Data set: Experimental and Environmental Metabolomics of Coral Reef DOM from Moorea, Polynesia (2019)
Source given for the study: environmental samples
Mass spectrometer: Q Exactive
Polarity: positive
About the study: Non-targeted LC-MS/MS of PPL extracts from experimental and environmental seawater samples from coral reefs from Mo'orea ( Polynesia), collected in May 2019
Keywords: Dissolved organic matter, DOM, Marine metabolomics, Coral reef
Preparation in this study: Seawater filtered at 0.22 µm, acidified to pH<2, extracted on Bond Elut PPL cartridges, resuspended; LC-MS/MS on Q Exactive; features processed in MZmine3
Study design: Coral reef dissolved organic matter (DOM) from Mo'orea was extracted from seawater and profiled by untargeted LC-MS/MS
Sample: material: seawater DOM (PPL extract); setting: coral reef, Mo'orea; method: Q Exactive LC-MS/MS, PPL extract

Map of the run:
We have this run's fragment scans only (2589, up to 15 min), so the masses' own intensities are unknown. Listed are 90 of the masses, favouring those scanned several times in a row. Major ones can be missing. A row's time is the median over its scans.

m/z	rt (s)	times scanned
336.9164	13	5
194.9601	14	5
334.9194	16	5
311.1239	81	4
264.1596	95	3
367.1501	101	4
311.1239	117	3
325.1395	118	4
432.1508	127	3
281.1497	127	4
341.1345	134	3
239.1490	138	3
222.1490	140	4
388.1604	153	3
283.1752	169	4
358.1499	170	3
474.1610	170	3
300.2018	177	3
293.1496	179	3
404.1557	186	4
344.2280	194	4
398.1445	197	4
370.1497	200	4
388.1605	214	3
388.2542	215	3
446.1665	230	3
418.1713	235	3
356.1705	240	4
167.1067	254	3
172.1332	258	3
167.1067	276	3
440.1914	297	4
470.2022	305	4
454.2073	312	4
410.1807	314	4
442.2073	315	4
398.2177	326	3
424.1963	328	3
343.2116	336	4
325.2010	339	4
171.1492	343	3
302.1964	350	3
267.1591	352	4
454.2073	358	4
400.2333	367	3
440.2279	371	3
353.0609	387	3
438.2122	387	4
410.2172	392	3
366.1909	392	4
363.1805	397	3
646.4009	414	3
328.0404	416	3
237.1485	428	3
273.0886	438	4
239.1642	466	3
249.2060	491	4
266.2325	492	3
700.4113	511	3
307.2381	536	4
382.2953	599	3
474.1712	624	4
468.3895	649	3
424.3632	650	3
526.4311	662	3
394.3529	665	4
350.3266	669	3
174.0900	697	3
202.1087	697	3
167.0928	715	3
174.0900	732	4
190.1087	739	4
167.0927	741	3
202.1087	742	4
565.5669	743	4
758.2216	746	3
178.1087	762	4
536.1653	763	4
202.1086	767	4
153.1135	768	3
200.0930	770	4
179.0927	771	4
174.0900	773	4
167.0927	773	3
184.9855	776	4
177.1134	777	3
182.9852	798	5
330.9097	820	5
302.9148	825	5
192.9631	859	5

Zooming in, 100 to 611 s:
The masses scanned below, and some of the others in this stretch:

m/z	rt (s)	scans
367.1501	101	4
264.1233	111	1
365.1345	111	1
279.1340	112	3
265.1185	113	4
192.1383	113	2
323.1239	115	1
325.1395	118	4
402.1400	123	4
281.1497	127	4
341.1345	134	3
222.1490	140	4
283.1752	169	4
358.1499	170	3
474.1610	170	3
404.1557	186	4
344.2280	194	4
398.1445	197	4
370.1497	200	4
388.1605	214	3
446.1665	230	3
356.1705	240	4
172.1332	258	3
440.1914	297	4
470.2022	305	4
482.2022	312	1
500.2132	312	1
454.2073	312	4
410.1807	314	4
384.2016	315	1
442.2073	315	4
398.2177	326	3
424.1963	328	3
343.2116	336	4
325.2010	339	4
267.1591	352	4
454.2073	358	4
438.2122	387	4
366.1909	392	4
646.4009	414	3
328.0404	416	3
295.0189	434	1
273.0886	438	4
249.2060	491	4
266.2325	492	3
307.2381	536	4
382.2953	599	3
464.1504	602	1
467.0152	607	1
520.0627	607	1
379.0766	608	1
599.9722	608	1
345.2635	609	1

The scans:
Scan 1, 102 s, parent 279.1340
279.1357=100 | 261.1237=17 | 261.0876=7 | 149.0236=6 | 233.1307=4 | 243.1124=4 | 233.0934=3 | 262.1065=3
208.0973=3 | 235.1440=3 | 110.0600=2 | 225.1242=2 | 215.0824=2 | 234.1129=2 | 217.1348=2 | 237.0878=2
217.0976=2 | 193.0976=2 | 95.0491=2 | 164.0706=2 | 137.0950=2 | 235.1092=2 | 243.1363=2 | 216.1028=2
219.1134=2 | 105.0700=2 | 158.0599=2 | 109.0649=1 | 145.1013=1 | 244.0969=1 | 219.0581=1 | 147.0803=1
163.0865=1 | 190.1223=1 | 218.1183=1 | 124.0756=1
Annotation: Composition C14H19N2O4+; not identified further. Estimated probability 0.94.
Fragment ions: 279.1357: C14H19N2O4+ (precursor); 261.1237: C14H17N2O3+ (loss of H2O); 244.0969: C14H14NO3+ (loss of H2O + NH3); 243.1124: C14H15N2O2+ (loss of 2 H2O); 237.0878: C11H13N2O4+ (loss of C3H6); 235.1440: C13H19N2O2+ (loss of CO2); 234.1129: C13H16NO3+ (loss of CH3NO); 225.1242: C11H17N2O3+ (loss of C3H2O); 219.1134: C12H15N2O2+ (loss of C2H4O2); 218.1183: C13H16NO2+ (loss of CH3NO2); 217.0976: C12H13N2O2+ (loss of C2H6O2); 216.1028: C13H14NO2+ (loss of CH5NO2); 215.0824: C12H11N2O2+; 208.0973: C11H14NO3+ (loss of C3H5NO); 193.0976: C10H13N2O2+ (loss of C4H6O2); 190.1223: C12H16NO+ (loss of C2H3NO3); 164.0706: C9H10NO2+ (loss of C5H9NO2); 163.0865: C9H11N2O+ (loss of C5H8O3); 158.0599: C10H8NO+ (loss of C4H11NO3); 149.0236: C8H5O3+ (loss of C6H14N2O); 147.0803: C10H11O+ (loss of C4H8N2O3); 145.1013: C11H13+ (loss of C3H6N2O4); 124.0756: C7H10NO+ (loss of C7H9NO3); 110.0600: C6H8NO+ (loss of C8H11NO3); 109.0649: C7H9O+ (loss of C7H10N2O3); 105.0700: C8H9+ (loss of C6H10N2O4); 95.0491: C6H7O+ (loss of C8H12N2O3)

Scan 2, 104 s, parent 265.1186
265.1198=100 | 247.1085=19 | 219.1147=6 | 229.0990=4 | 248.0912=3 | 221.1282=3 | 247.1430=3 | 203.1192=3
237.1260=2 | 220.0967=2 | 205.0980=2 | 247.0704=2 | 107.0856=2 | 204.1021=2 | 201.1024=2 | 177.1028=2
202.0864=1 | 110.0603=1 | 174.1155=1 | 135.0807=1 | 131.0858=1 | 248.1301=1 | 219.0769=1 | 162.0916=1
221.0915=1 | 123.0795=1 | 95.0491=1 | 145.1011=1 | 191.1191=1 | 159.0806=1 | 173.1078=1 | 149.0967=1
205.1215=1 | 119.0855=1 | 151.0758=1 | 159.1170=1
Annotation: Composition C13H17N2O4+; not identified further. Estimated probability 1.00.
Fragment ions: 265.1198: C13H17N2O4+ (precursor); 248.0912: C13H14NO4+ (loss of NH3); 247.1085: C13H15N2O3+ (loss of H2O); 221.1282: C12H17N2O2+ (loss of CO2); 221.0915: C11H13N2O3+ (loss of C2H4O); 220.0967: C12H14NO3+ (loss of CH3NO); 219.0769: C11H11N2O3+ (loss of C2H6O); 205.0980: C11H13N2O2+ (loss of C2H4O2); 204.1021: C12H14NO2+ (loss of CH3NO2); 202.0864: C12H12NO2+ (loss of CH5NO2); 201.1024: C12H13N2O+ (loss of CH2O2 + H2O); 177.1028: C10H13N2O+ (loss of C3H4O3); 173.1078: C11H13N2+ (loss of C2H4O4); 162.0916: C10H12NO+ (loss of C3H5NO3); 159.1170: C12H15+ (loss of CH2N2O4); 159.0806: C11H11O+ (loss of C2H6N2O3); 151.0758: C9H11O2+ (loss of C4H6N2O2); 149.0967: C10H13O+ (loss of C3H4N2O3); 145.1011: C11H13+ (loss of C2H4N2O4); 135.0807: C9H11O+ (loss of C4H6N2O3); 131.0858: C10H11+ (loss of C3H6N2O4); 123.0795: C8H11O+ (loss of C5H6N2O3); 119.0855: C9H11+ (loss of C4H6N2O4); 110.0603: C6H8NO+ (loss of C7H9NO3); 107.0856: C8H11+ (loss of C5H6N2O4); 95.0491: C6H7O+ (loss of C7H10N2O3)

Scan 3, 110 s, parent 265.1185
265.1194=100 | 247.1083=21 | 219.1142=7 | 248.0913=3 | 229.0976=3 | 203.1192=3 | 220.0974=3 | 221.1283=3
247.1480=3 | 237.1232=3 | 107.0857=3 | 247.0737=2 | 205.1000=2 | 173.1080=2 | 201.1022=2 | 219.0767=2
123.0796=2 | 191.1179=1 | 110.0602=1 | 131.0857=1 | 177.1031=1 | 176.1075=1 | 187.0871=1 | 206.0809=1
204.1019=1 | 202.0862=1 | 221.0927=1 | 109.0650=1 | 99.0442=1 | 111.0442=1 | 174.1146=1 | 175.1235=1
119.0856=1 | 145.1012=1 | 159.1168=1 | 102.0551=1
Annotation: Composition C13H17N2O4+; not identified further. Estimated probability 0.99.
Fragment ions: 265.1194: C13H17N2O4+ (precursor); 248.0913: C13H14NO4+ (loss of NH3); 247.1083: C13H15N2O3+ (loss of H2O); 237.1232: C12H17N2O3+ (loss of CO); 229.0976: C13H13N2O2+ (loss of 2 H2O); 221.1283: C12H17N2O2+ (loss of CO2); 221.0927: C11H13N2O3+ (loss of C2H4O); 220.0974: C12H14NO3+ (loss of CH3NO); 219.0767: C11H11N2O3+ (loss of C2H6O); 206.0809: C11H12NO3+ (loss of C2H5NO); 204.1019: C12H14NO2+ (loss of CH3NO2); 202.0862: C12H12NO2+ (loss of CH5NO2); 201.1022: C12H13N2O+ (loss of CH2O2 + H2O); 191.1179: C11H15N2O+ (loss of C2H2O3); 187.0871: C11H11N2O+ (loss of C2H6O3); 177.1031: C10H13N2O+ (loss of C3H4O3); 176.1075: C11H14NO+ (loss of C2H3NO3); 175.1235: C11H15N2+ (loss of C2H2O4); 173.1080: C11H13N2+ (loss of C2H4O4); 159.1168: C12H15+ (loss of CH2N2O4); 145.1012: C11H13+ (loss of C2H4N2O4); 131.0857: C10H11+ (loss of C3H6N2O4); 123.0796: C8H11O+ (loss of C5H6N2O3); 119.0856: C9H11+ (loss of C4H6N2O4); 111.0442: C6H7O2+ (loss of C7H10N2O2); 110.0602: C6H8NO+ (loss of C7H9NO3); 109.0650: C7H9O+ (loss of C6H8N2O3); 107.0857: C8H11+ (loss of C5H6N2O4); 102.0551: C4H8NO2+ (loss of C9H9NO2); 99.0442: C5H7O2+ (loss of C8H10N2O2)

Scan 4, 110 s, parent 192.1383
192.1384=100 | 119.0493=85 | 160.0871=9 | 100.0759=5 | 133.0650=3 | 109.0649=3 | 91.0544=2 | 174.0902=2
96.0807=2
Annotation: Composition C12H18NO+; not identified further. Estimated probability 1.00. Class: Benzene and substituted derivatives.
Fragment ions: 192.1384: C12H18NO+ (precursor); 119.0493: C8H7O+ (loss of C4H11N); 100.0759: C5H10NO+ (loss of C7H8)

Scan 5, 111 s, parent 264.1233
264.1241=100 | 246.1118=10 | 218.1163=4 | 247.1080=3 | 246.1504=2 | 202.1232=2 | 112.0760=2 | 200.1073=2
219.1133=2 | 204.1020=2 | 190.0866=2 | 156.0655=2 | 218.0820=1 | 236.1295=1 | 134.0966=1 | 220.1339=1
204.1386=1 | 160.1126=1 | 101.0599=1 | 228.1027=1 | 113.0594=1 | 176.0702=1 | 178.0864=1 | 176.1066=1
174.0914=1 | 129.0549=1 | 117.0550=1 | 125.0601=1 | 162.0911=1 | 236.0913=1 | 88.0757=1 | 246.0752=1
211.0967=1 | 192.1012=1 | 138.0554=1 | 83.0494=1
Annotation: Composition C14H18NO4+; not identified further. Estimated probability 1.00.
Fragment ions: 264.1241: C14H18NO4+ (precursor); 246.1118: C14H16NO3+ (loss of H2O); 236.0913: C12H14NO4+ (loss of C2H4); 228.1027: C14H14NO2+ (loss of 2 H2O); 220.1339: C13H18NO2+ (loss of CO2); 218.0820: C12H12NO3+ (loss of C2H6O); 211.0967: C11H15O4+ (loss of C3H3N); 204.1020: C12H14NO2+ (loss of C2H4O2); 202.1232: C13H16NO+ (loss of CH2O3); 200.1073: C13H14NO+ (loss of CH2O2 + H2O); 192.1012: C11H14NO2+ (loss of C3H4O2); 190.0866: C11H12NO2+ (loss of C3H6O2); 178.0864: C10H12NO2+ (loss of C4H6O2); 176.1066: C11H14NO+ (loss of C3H4O3); 176.0702: C10H10NO2+ (loss of C4H8O2); 174.0914: C11H12NO+ (loss of C3H6O3); 162.0911: C10H12NO+ (loss of C4H6O3); 160.1126: C11H14N+ (loss of C3H4O4); 156.0655: C7H10NO3+ (loss of C7H8O); 138.0554: C7H8NO2+ (loss of C7H10O2); 134.0966: C9H12N+ (loss of C5H6O4); 129.0549: C6H9O3+ (loss of C8H9NO); 125.0601: C7H9O2+ (loss of C7H9NO2); 117.0550: C5H9O3+ (loss of C9H9NO); 113.0594: C6H9O2+ (loss of C8H9NO2); 112.0760: C6H10NO+ (loss of C8H8O3); 101.0599: C5H9O2+ (loss of C9H9NO2); 88.0757: C4H10NO+ (loss of C10H8O3); 83.0494: C5H7O+ (loss of C9H11NO3)

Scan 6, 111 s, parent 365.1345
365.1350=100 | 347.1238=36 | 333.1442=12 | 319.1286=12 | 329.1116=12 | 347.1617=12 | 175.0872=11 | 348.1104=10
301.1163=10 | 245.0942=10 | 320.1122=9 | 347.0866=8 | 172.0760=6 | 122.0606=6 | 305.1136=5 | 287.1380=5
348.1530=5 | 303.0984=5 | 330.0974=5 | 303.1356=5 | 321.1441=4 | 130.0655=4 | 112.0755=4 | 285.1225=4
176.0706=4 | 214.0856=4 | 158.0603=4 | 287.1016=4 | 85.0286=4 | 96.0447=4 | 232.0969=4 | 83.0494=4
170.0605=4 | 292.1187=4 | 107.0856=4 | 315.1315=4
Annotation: Composition C17H21N2O7+; not identified further. Estimated probability 0.95.
Fragment ions: 365.1350: C17H21N2O7+ (precursor); 347.1238: C17H19N2O6+ (loss of H2O); 330.0974: C17H16NO6+ (loss of H2O + NH3); 321.1441: C16H21N2O5+ (loss of CO2); 320.1122: C16H18NO6+ (loss of CH3NO); 319.1286: C16H19N2O5+ (loss of CH2O2); 305.1136: C15H17N2O5+ (loss of C2H4O2); 303.0984: C15H15N2O5+ (loss of C2H6O2); 301.1163: C13H19NO7+•; 292.1187: C15H18NO5+ (loss of C2H3NO2); 232.0969: C13H14NO3+ (loss of C4H7NO4); 214.0856: C13H12NO2+ (loss of C4H9NO5); 176.0706: C10H10NO2+ (loss of C7H11NO5); 175.0872: C10H11N2O+ (loss of C7H10O6); 172.0760: C11H10NO+ (loss of C6H11NO6); 170.0605: C11H8NO+ (loss of C6H13NO6); 158.0603: C10H8NO+; 130.0655: C9H8N+; 122.0606: C7H8NO+; 112.0755: C6H10NO+; 107.0856: C8H11+; 96.0447: C5H6NO+; 85.0286: C4H5O2+; 83.0494: C5H7O+
Ranked candidates for C17H20N2O7 [M+H]+: O=C(O)CCCC(NC(Cc1c[nH]c2ccc(O)cc12)C(=O)O)C(=O)O: 7%; O=CC(O)C(O)C(O)C(O)C1NC(C(=O)O)Cc2c1[nH]c1ccccc21 (in silico): 4%; something else: 89%

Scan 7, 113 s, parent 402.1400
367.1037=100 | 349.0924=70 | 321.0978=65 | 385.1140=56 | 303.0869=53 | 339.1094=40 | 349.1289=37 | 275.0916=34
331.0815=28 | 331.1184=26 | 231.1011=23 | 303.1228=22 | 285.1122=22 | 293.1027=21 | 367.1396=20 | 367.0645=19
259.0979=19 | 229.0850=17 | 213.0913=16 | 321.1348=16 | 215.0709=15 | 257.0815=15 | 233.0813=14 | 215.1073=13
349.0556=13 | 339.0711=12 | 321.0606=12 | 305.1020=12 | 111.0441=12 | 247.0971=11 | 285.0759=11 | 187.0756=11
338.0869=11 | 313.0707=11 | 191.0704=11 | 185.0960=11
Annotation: Likely formula C17H20O10 ([M+NH4]+, ion C17H24NO10+). Estimated probability 0.93.
Fragment ions: 385.1140: C17H21O10+ (loss of NH3); 367.1037: C17H19O9+ (loss of H2O + NH3); 349.0924: C17H17O8+ (loss of 2 H2O + NH3); 339.0711: C15H15O9+; 338.0869: C15H16NO8+; 331.0815: C17H15O7+; 321.0978: C16H17O7+; 321.0606: C15H13O8+; 313.0707: C17H13O6+; 305.1020: C16H17O6+; 303.0869: C16H15O6+; 293.1027: C15H17O6+ (loss of C2H7NO4); 285.0759: C16H13O5+; 275.0916: C15H15O5+; 257.0815: C15H13O4+; 247.0971: C14H15O4+ (loss of C3H9NO6); 233.0813: C13H13O4+ (loss of C4H11NO6); 231.1011: C14H15O3+ (loss of C3H9NO7); 215.1073: C14H15O2+ (loss of C3H9NO8); 215.0709: C13H11O3+; 213.0913: C14H13O2+; 191.0704: C11H11O3+; 187.0756: C12H11O2+; 185.0960: C13H13O+; 111.0441: C6H7O2+

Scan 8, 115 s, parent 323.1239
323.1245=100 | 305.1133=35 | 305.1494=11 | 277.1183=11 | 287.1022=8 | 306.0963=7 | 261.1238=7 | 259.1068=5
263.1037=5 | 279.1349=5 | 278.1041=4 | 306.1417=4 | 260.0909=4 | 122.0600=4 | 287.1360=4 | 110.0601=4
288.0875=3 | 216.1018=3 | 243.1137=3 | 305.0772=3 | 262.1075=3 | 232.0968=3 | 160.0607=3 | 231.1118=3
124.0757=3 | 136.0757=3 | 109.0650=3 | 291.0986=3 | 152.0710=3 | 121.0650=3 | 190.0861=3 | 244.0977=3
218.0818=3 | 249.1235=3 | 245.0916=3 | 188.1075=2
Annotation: Composition C15H19N2O6+; not identified further. Estimated probability 0.99.
Fragment ions: 323.1245: C15H19N2O6+ (precursor); 305.1133: C15H17N2O5+ (loss of H2O); 291.0986: C14H15N2O5+ (loss of CH4O); 288.0875: C15H14NO5+ (loss of H2O + NH3); 287.1022: C15H15N2O4+ (loss of 2 H2O); 279.1349: C14H19N2O4+ (loss of CO2); 277.1183: C14H17N2O4+ (loss of CH2O2); 263.1037: C13H15N2O4+ (loss of C2H4O2); 262.1075: C14H16NO4+ (loss of CH3NO2); 261.1238: C14H17N2O3+ (loss of CH2O3); 260.0909: C14H14NO4+ (loss of CH5NO2); 249.1235: C13H17N2O3+ (loss of C2H2O3); 245.0916: C13H13N2O3+ (loss of C2H6O3); 244.0977: C14H14NO3+ (loss of CH5NO3); 243.1137: C14H15N2O2+ (loss of CH4O4); 232.0968: C13H14NO3+ (loss of C2H5NO3); 218.0818: C12H12NO3+ (loss of C3H7NO3); 216.1018: C13H14NO2+ (loss of C2H5NO4); 190.0861: C11H12NO2+ (loss of C4H7NO4); 188.1075: C12H14NO+ (loss of C3H5NO5); 160.0607: C6H10NO4+ (loss of C9H9NO2); 152.0710: C8H10NO2+ (loss of C7H9NO4); 136.0757: C8H10NO+ (loss of C7H9NO5); 124.0757: C7H10NO+ (loss of C8H9NO5); 122.0600: C7H8NO+; 121.0650: C8H9O+; 110.0601: C6H8NO+; 109.0650: C7H9O+

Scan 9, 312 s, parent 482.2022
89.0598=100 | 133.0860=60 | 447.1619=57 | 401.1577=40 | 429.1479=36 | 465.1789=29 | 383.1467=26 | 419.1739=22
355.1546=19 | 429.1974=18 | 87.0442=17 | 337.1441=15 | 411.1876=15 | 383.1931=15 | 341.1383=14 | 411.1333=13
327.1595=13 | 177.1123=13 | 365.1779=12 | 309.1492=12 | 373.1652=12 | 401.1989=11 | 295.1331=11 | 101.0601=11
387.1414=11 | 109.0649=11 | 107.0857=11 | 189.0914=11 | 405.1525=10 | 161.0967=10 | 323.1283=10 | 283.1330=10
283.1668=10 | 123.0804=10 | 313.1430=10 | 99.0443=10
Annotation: Likely formula C23H28O10 ([M+NH4]+, ion C23H32NO10+). Estimated probability 0.78.
Fragment ions: 383.1931: C19H29NO7+•; 373.1652: C21H25O6+ (loss of C2H7NO4); 355.1546: C21H23O5+; 341.1383: C20H21O5+; 337.1441: C21H21O4+; 327.1595: C20H23O4+ (loss of C3H9NO6); 323.1283: C20H19O4+; 313.1430: C19H21O4+ (loss of C4H11NO6); 309.1492: C20H21O3+; 283.1330: C18H19O3+ (loss of C5H13NO7); 189.0914: C12H13O2+; 177.1123: C8H17O4+; 161.0967: C11H13O+; 133.0860: C6H13O3+; 123.0804: C8H11O+; 109.0649: C7H9O+; 107.0857: C8H11+; 101.0601: C5H9O2+; 99.0443: C5H7O2+; 89.0598: C4H9O2+; 87.0442: C4H7O2+

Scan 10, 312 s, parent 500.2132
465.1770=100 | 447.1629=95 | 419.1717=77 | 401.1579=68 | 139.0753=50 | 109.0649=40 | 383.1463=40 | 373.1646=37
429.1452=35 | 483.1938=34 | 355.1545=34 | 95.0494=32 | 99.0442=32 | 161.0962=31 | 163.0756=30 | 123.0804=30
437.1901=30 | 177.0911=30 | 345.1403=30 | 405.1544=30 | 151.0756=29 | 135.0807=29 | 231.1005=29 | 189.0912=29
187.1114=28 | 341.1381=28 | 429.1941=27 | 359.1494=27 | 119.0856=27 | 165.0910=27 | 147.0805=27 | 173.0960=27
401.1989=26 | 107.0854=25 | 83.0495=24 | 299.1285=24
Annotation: Best ion formula, uncertain: C23H34NO11+. Estimated probability 0.56.
Fragment ions: 465.1770: C23H29O10+ (loss of H2O + NH3); 437.1901: C18H31NO11+•; 405.1544: C21H25O8+; 373.1646: C21H25O6+; 359.1494: C20H23O6+; 355.1545: C21H23O5+; 345.1403: C12H25O11+ (loss of C11H9N); 341.1381: C20H21O5+; 189.0912: C12H13O2+; 187.1114: C13H15O+; 177.0911: C11H13O2+; 173.0960: C12H13O+; 165.0910: C10H13O2+; 163.0756: C10H11O2+; 161.0962: C11H13O+; 151.0756: C9H11O2+; 147.0805: C10H11O+; 139.0753: C8H11O2+; 135.0807: C9H11O+; 123.0804: C8H11O+; 119.0856: C9H11+; 109.0649: C7H9O+; 107.0854: C8H11+; 99.0442: C5H7O2+; 95.0494: C6H7O+; 83.0495: C5H7O+

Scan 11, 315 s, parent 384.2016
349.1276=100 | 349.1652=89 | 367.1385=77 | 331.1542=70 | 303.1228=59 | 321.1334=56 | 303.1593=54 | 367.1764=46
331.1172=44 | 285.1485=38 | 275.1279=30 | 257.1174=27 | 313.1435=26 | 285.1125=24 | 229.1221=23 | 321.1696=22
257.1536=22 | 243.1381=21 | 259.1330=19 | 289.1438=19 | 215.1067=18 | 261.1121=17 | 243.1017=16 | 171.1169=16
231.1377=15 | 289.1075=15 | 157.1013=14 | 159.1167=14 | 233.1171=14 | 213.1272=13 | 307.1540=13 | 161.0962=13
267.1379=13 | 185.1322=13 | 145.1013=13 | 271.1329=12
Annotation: Likely formula C19H26O7 ([M+NH4]+, ion C19H30NO7+). Estimated probability 0.99.
Fragment ions: 367.1764: C19H27O7+ (loss of NH3); 349.1652: C19H25O6+ (loss of H2O + NH3); 331.1542: C19H23O5+ (loss of 2 H2O + NH3); 321.1696: C18H25O5+ (loss of CH5NO2); 321.1334: C17H21O6+; 313.1435: C19H21O4+; 307.1540: C17H23O5+ (loss of C2H7NO2); 303.1593: C18H23O4+; 303.1228: C17H19O5+; 289.1438: C17H21O4+; 289.1075: C16H17O5+; 285.1485: C18H21O3+; 285.1125: C17H17O4+; 275.1279: C16H19O4+; 271.1329: C17H19O3+; 267.1379: C18H19O2+; 259.1330: C16H19O3+; 257.1536: C17H21O2+; 257.1174: C16H17O3+; 243.1381: C16H19O2+; 233.1171: C14H17O3+ (loss of C5H13NO4); 231.1377: C15H19O2+ (loss of C4H11NO5); 185.1322: C14H17+ (loss of C5H13NO7); 171.1169: C13H15+; 161.0962: C11H13O+; 159.1167: C12H15+; 157.1013: C12H13+; 145.1013: C11H13+

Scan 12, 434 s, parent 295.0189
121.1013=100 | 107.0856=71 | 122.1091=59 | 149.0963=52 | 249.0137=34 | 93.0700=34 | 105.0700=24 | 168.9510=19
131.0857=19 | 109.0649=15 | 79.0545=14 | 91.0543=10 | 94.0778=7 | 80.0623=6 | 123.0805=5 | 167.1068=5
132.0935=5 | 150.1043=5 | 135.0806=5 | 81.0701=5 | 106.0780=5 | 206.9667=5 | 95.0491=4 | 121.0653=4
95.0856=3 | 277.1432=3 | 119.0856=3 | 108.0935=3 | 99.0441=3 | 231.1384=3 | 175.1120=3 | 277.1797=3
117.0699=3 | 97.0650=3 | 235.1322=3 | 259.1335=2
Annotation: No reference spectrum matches. Formula: undetermined. Mass differences fit CH2O2 to 249.0137. Small ions: 93.0700 C7H9+, 91.0543 C7H7+, 79.0545 C6H7+.

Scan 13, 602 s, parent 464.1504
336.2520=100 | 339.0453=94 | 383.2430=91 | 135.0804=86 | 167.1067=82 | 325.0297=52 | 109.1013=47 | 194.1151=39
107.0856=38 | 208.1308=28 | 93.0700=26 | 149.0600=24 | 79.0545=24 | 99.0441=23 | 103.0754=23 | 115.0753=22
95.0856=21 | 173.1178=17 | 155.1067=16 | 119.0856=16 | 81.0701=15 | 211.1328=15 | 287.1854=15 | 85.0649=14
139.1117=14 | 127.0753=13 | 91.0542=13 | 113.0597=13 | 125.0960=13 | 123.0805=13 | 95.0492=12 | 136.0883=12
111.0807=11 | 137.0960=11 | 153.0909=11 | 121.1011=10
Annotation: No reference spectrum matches. Formula: undetermined. Small ions: 173.1178 C9H17O3+, 167.1067 C10H15O2+, 155.1067 C9H15O2+, 139.1117 C9H15O+, 137.0960 C9H13O+, 135.0804 C9H11O+, 127.0753 C7H11O2+, 125.0960 C8H13O+, 123.0805 C8H11O+, 121.1011 C9H13+, 119.0856 C9H11+, 115.0753 C6H11O2+, 113.0597 C6H9O2+, 111.0807 C7H11O+, 109.1013 C8H13+, 107.0856 C8H11+, 103.0754 C5H11O2+, 99.0441 C5H7O2+, 95.0856 C7H11+, 95.0492 C6H7O+, 93.0700 C7H9+, 91.0542 C7H7+, 85.0649 C5H9O+, 81.0701 C6H9+, 79.0545 C6H7+.

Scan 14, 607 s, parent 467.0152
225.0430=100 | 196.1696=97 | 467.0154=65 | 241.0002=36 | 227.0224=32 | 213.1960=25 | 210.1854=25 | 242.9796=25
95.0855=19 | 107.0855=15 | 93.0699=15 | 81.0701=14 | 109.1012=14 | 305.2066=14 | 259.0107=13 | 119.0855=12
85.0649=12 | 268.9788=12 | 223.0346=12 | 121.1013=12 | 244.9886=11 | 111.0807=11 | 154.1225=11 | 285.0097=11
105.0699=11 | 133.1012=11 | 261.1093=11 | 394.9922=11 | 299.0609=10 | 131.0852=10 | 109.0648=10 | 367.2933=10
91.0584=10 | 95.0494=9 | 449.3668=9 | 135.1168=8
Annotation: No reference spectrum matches. Formula: undetermined. Small ions: 154.1225 C9H16NO+, 135.1168 C10H15+, 133.1012 C10H13+, 131.0852 C10H11+, 121.1013 C9H13+, 119.0855 C9H11+, 111.0807 C7H11O+, 109.1012 C8H13+, 109.0648 C7H9O+, 107.0855 C8H11+, 105.0699 C8H9+, 95.0855 C7H11+, 95.0494 C6H7O+, 93.0699 C7H9+, 85.0649 C5H9O+, 81.0701 C6H9+.

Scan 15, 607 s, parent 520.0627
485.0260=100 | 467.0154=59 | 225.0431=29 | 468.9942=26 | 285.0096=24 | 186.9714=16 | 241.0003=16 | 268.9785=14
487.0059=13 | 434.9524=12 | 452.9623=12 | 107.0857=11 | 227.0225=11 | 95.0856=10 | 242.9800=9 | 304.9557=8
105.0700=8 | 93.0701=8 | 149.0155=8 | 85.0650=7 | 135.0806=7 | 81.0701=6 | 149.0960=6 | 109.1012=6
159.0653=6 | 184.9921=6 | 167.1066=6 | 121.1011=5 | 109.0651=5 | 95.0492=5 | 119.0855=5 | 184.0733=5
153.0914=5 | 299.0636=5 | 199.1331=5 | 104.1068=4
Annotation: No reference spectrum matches. Formula: undetermined. Mass differences fit H2O + NH3 to 485.0260. Small ions: 159.0653 C7H11O4+, 149.0960 C10H13O+, 135.0806 C9H11O+, 121.1011 C9H13+, 109.1012 C8H13+, 109.0651 C7H9O+, 107.0857 C8H11+, 105.0700 C8H9+, 95.0856 C7H11+, 93.0701 C7H9+, 85.0650 C5H9O+, 81.0701 C6H9+.

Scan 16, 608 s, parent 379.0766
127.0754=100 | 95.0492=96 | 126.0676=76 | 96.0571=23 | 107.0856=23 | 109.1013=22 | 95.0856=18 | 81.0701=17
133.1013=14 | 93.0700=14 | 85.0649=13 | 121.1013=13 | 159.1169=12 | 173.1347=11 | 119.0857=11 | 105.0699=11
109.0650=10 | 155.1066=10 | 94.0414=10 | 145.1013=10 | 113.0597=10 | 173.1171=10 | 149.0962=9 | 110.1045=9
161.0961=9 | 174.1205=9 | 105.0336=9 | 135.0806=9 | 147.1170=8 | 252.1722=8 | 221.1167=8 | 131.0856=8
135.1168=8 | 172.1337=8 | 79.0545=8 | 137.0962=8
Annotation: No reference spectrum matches. Candidate ion formulas, none certain: C16H20BrN4O2+ 0.18; C16H15N2O9+ 0.15; C12H21NaO10P+ 0.13. Small ions: 173.1171 C9H17O3+, 172.1337 C9H18NO2+, 159.1169 C12H15+, 155.1066 C9H15O2+, 149.0962 C10H13O+, 147.1170 C11H15+, 145.1013 C11H13+, 137.0962 C9H13O+, 135.1168 C10H15+, 135.0806 C9H11O+, 133.1013 C10H13+, 131.0856 C10H11+, 127.0754 C7H11O2+, 121.1013 C9H13+, 119.0857 C9H11+, 113.0597 C6H9O2+, 109.1013 C8H13+, 109.0650 C7H9O+, 107.0856 C8H11+, 105.0699 C8H9+, 95.0856 C7H11+, 95.0492 C6H7O+, 93.0700 C7H9+, 85.0649 C5H9O+, 81.0701 C6H9+, 79.0545 C6H7+.

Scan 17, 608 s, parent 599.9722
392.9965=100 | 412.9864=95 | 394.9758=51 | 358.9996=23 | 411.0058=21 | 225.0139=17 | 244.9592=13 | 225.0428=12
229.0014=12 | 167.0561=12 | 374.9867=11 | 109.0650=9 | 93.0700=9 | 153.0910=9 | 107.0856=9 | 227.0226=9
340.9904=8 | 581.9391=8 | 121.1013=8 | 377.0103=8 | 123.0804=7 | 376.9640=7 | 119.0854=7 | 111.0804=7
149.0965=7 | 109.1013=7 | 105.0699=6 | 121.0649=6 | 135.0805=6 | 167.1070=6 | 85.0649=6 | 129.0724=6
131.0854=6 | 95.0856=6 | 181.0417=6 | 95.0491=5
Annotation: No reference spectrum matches. Formula: undetermined. Small ions: 167.1070 C10H15O2+, 167.0561 C6H7N4O2+, 149.0965 C10H13O+, 135.0805 C9H11O+, 131.0854 C10H11+, 123.0804 C8H11O+, 121.1013 C9H13+, 121.0649 C8H9O+, 119.0854 C9H11+, 111.0804 C7H11O+, 109.1013 C8H13+, 109.0650 C7H9O+, 107.0856 C8H11+, 105.0699 C8H9+, 95.0856 C7H11+, 95.0491 C6H7O+, 93.0700 C7H9+, 85.0649 C5H9O+.

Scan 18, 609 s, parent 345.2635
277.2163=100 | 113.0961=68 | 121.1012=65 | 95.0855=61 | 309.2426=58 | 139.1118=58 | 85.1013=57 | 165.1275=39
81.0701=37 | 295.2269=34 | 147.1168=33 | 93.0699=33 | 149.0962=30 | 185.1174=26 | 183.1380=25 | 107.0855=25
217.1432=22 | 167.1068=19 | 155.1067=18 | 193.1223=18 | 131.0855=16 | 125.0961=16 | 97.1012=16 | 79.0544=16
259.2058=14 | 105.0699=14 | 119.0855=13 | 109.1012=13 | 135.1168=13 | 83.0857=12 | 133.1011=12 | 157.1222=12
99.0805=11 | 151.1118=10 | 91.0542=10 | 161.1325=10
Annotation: A weak lead: FA 18:1;O3 methyl ester, C19H36O5, [M+H]+. Estimated probability 0.54.
Fragment ions: 309.2426: C19H33O3+ (loss of 2 H2O); 295.2269: C18H31O3+; 277.2163: C18H29O2+; 259.2058: C18H27O+; 217.1432: C11H21O4+ (loss of C8H16O); 185.1174: C10H17O3+ (loss of C9H20O2); 183.1380: C11H19O2+ (loss of C8H18O3); 167.1068: C10H15O2+; 165.1275: C11H17O+; 161.1325: C12H17+; 157.1222: C9H17O2+ (loss of C10H20O3); 155.1067: C9H15O2+ (loss of C10H22O3); 151.1118: C10H15O+; 149.0962: C10H13O+; 147.1168: C11H15+; 139.1118: C9H15O+; 135.1168: C10H15+; 133.1011: C10H13+; 131.0855: C10H11+; 125.0961: C8H13O+; 121.1012: C9H13+; 119.0855: C9H11+; 113.0961: C7H13O+; 109.1012: C8H13+; 107.0855: C8H11+; 105.0699: C8H9+; 99.0805: C6H11O+; 97.1012: C7H13+; 95.0855: C7H11+; 93.0699: C7H9+; 91.0542: C7H7+; 85.1013: C6H13+; 83.0857: C6H11+; 81.0701: C6H9+; 79.0544: C6H7+

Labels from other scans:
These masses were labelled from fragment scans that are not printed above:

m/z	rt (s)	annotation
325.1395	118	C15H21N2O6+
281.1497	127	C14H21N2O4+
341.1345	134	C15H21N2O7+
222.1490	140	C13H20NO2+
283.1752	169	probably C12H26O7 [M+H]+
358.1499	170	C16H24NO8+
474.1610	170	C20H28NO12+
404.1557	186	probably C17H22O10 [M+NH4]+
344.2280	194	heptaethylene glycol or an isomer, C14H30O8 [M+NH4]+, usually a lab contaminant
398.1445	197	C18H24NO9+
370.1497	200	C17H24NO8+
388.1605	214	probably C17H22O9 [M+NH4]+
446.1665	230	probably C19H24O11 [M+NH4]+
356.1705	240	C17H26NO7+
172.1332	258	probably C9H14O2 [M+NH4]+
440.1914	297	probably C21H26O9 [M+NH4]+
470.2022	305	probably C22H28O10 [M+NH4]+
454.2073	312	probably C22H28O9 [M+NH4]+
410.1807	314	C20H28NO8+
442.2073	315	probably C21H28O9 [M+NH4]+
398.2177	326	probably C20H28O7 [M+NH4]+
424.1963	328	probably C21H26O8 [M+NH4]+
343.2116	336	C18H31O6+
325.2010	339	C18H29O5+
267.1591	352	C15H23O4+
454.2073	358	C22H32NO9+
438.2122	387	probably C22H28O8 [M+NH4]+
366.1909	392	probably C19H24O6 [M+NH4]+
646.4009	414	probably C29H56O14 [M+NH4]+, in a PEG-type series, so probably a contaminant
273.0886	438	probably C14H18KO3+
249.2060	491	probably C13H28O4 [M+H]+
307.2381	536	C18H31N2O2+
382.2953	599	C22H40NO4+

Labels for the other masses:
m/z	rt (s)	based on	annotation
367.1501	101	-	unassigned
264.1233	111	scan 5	C14H18NO4+
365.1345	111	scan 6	C17H21N2O7+
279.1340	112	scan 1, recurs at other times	C14H19N2O4+ (perhaps background, or a peak's tail)
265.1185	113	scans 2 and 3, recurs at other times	C13H17N2O4+ (perhaps background, or a peak's tail)
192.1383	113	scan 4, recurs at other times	C12H18NO+ (perhaps background, or a peak's tail)
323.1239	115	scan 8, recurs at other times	C15H19N2O6+ (perhaps background, or a peak's tail)
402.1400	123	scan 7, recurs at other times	probably C17H20O10 [M+NH4]+ (perhaps background, or a peak's tail)
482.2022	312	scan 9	probably C23H28O10 [M+NH4]+
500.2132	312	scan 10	tentatively C23H34NO11+
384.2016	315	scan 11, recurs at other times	probably C19H26O7 [M+NH4]+ (perhaps background, or a peak's tail)
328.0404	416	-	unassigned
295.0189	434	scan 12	unassigned
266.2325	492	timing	probably [M+NH4]+ of the molecule that gives 249.2060 (C13H28O4)
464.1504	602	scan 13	unassigned
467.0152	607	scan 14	unassigned
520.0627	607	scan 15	unassigned
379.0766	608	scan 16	unassigned
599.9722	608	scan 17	unassigned
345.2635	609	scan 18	tentatively FA 18:1;O3 methyl ester, C19H36O5 [M+H]+

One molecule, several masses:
- At 491 s, 2 masses probably come from one molecule, C13H28O4: 249.2060 [M+H]+ and 266.2325 [M+NH4]+.